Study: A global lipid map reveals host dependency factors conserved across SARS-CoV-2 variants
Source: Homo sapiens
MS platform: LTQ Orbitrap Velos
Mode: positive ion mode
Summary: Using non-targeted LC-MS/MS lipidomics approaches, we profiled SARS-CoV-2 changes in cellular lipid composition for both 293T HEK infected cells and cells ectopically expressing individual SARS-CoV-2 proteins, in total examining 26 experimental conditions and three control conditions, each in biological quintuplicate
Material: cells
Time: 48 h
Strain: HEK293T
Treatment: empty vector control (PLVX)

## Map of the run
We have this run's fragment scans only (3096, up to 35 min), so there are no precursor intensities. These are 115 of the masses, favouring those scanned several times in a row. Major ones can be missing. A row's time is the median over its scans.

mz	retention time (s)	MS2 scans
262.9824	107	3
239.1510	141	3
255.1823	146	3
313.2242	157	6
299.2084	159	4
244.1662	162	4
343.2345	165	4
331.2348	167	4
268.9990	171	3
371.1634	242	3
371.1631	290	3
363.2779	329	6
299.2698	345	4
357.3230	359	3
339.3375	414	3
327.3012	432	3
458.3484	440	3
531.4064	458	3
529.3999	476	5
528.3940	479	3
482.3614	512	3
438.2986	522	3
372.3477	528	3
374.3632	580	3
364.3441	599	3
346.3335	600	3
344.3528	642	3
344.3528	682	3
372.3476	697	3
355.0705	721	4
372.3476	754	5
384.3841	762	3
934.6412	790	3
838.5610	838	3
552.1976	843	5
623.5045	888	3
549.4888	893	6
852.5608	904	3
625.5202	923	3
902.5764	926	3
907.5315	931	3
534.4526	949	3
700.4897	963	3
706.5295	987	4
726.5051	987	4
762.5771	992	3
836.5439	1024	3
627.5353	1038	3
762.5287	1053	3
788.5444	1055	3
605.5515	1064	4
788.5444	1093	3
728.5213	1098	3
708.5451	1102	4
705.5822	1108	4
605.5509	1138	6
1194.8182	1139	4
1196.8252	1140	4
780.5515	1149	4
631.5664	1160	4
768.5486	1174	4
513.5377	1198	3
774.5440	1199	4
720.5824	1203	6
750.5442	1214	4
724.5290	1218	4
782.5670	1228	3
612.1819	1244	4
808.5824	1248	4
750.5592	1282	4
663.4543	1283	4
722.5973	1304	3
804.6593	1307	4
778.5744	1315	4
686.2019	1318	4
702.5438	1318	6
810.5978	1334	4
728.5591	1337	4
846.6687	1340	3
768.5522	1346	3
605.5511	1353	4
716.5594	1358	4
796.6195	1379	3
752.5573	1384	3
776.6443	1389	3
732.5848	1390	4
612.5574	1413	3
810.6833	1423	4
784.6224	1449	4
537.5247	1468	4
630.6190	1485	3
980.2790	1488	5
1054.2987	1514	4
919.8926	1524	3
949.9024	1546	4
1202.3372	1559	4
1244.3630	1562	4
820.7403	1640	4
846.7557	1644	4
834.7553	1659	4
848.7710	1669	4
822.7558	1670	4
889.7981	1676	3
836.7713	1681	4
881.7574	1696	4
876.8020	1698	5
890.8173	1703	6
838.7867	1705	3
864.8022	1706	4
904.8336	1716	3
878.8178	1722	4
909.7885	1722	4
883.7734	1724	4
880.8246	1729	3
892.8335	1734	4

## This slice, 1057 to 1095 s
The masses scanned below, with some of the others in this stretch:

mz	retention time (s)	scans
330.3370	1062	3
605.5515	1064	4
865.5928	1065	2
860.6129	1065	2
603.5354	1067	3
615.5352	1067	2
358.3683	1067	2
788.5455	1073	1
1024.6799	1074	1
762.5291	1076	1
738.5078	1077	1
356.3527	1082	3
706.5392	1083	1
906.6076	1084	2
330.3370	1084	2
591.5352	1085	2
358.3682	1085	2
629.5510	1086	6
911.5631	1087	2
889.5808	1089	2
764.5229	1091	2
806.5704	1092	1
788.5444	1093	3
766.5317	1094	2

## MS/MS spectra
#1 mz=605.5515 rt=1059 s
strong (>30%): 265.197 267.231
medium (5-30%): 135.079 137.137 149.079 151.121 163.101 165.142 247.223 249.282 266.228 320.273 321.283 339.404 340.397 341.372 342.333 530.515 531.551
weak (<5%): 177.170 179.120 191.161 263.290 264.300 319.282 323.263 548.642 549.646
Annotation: Ion formula C39H73O4+; adduct and structure open. A better scan would help confirm this.

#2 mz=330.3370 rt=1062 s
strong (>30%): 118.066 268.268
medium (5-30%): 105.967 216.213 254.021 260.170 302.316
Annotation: Ion formula probably C20H44NO2+. Some main peaks are unassigned, so the spectrum may be mixed.

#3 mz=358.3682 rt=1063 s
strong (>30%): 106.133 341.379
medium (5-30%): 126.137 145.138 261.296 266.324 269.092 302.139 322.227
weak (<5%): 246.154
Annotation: Ion formula probably C22H48NO2+.

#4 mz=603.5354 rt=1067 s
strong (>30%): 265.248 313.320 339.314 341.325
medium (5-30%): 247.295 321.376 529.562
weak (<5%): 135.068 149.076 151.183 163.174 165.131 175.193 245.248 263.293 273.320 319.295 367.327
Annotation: Ion formula probably C39H71O4+. Some main peaks are unassigned, so the spectrum may be mixed.

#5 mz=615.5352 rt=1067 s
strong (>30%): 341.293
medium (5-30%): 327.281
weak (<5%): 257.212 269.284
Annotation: Ion formula probably C40H71O4+. A better scan would help confirm this. Some main peaks are unassigned, so the spectrum may be mixed.

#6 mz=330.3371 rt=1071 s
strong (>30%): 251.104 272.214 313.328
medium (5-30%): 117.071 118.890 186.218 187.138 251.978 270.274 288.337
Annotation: Ion formula probably C20H44NO2+. Some main peaks are unassigned, so the spectrum may be mixed.

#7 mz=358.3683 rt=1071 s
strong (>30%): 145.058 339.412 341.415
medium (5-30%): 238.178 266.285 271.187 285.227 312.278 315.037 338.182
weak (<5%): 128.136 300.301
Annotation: Ion formula probably C22H48NO2+.

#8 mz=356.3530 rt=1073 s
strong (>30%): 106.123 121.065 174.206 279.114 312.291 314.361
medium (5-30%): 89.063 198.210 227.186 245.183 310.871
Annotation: Ion formula C22H46NO2+; adduct and structure open. Some main peaks are unassigned, so the spectrum may be mixed.

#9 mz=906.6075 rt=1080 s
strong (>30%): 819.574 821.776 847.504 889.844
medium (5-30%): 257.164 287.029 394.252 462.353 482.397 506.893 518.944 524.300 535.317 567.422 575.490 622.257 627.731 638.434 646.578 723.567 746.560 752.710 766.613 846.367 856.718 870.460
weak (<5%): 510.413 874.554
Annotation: Ion formula probably C47H89NO13P+.

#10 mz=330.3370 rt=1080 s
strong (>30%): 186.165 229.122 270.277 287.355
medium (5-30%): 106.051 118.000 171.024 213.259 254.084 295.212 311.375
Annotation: Ion formula probably C20H44NO2+. Some main peaks are unassigned, so the spectrum may be mixed.

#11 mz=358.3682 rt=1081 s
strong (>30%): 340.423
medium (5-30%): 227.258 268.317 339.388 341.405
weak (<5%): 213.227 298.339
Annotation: Ion formula probably C22H48NO2+. Some main peaks are unassigned, so the spectrum may be mixed.

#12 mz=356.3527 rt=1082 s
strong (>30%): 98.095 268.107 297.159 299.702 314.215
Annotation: Ion formula C22H46NO2+; adduct and structure open. Some main peaks are unassigned, so the spectrum may be mixed.

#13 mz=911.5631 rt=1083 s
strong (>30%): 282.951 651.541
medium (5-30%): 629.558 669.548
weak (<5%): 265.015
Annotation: C47H85NaO13P+; most likely C47H85O13P as [M+Na]+. No structure assigned. A better scan would help confirm this.
Fragment ions: m/z 651.541 C36H75O9+; m/z 669.548 C43H73O5+

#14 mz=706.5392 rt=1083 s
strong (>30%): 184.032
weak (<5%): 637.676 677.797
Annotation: A weak lead: PC 30:0, C38H76NO8P, [M+H]+.

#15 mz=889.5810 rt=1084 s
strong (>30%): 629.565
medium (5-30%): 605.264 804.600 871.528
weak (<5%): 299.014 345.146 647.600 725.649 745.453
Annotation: Appears at about the same time as scan 13, and the two masses fit one molecule, C47H85O13P, as [M+Na]+ there and [M+H]+ here. A weak lead: PI 38:3, C47H85O13P, [M+H]+. A better scan would help confirm this.
Fragment ions: m/z 345.146 C16H26O6P+

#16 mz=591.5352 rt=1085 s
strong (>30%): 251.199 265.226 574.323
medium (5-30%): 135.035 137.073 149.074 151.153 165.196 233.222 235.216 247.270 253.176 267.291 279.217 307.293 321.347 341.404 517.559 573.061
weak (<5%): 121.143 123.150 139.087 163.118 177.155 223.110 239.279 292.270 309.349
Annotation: Ion formula probably C38H71O4+. A better scan would help confirm this. Some main peaks are unassigned, so the spectrum may be mixed.

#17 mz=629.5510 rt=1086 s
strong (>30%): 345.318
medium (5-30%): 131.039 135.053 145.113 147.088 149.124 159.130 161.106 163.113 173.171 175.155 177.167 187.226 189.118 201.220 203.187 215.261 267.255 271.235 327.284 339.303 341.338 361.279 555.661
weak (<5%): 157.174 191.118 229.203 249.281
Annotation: Ion formula probably C41H73O4+.

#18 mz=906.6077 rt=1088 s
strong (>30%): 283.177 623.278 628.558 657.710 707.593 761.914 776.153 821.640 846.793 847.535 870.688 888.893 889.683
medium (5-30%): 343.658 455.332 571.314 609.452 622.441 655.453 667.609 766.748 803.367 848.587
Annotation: Elutes with scan 13, and together they fit one molecule, C47H85O13P, as [M+Na]+ there and [M+NH4]+ here. That would make the ion C47H89NO13P+.

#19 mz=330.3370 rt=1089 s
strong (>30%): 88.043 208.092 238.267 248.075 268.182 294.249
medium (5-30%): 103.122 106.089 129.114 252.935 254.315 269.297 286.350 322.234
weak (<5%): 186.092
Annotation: Ion formula probably C20H44NO2+. Some main peaks are unassigned, so the spectrum may be mixed.

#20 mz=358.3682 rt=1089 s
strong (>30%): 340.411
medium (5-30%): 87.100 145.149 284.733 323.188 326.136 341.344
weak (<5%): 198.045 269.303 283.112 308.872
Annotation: Ion formula C22H48NO2+; adduct and structure open. Some main peaks are unassigned, so the spectrum may be mixed.

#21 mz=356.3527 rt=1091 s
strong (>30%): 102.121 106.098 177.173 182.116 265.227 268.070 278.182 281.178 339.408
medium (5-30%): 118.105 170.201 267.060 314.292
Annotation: Ion formula C22H46NO2+; adduct and structure open. Some main peaks are unassigned, so the spectrum may be mixed.

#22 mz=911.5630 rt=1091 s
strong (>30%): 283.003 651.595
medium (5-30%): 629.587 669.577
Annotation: Appears at about the same time as scan 15, and together they fit one molecule, C47H85O13P, as [M+H]+ there and [M+Na]+ here. The ion is then C47H85NaO13P+.
Fragment ions: m/z 651.595 C41H79O5+

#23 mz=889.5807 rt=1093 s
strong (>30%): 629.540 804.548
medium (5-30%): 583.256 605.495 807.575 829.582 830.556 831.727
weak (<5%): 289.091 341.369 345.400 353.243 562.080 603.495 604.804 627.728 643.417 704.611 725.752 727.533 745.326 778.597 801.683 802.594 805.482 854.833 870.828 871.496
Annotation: Comes out with scan 13, and the two masses fit one molecule, C47H85O13P, as [M+Na]+ there and [M+H]+ here. The ion is then C47H86O13P+.

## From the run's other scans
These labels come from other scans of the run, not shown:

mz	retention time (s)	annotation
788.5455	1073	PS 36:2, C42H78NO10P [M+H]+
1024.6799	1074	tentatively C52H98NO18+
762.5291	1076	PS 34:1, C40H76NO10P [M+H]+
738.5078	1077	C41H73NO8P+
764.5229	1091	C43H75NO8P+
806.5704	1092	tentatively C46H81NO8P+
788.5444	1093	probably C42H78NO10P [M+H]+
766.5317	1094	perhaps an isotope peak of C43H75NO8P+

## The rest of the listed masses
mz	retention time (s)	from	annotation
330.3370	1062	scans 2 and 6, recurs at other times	tentatively C20H44NO2+ (the spectrum may be mixed) (perhaps background, or a peak's tail)
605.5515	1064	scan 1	probably C39H73O4+
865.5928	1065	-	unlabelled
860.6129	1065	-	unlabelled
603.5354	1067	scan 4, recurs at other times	tentatively C39H71O4+ (the spectrum may be mixed) (perhaps background, or a peak's tail)
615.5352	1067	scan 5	tentatively C40H71O4+ (the spectrum may be mixed)
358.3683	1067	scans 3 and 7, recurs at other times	tentatively C22H48NO2+ (perhaps background, or a peak's tail)
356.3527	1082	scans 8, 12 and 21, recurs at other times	probably C22H46NO2+ (the spectrum may be mixed) (perhaps background, or a peak's tail)
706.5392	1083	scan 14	tentatively PC 30:0, C38H76NO8P [M+H]+
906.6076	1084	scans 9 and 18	tentatively C47H89NO13P+
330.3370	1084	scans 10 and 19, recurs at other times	tentatively C20H44NO2+ (the spectrum may be mixed) (perhaps background, or a peak's tail)
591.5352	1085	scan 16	tentatively C38H71O4+ (the spectrum may be mixed)
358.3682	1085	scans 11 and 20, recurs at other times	tentatively C22H48NO2+ (the spectrum may be mixed) (perhaps background, or a peak's tail)
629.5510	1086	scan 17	tentatively C41H73O4+
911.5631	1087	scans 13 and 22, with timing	probably [M+Na]+ of the molecule that gives 889.5808 (tentatively PI 38:3)
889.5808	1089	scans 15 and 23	tentatively PI 38:3, C47H85O13P [M+H]+

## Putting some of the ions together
- At 1089 s, 2 masses probably come from one molecule, tentatively PI 38:3 (C47H85O13P): 889.5808 [M+H]+ and 911.5631 [M+Na]+.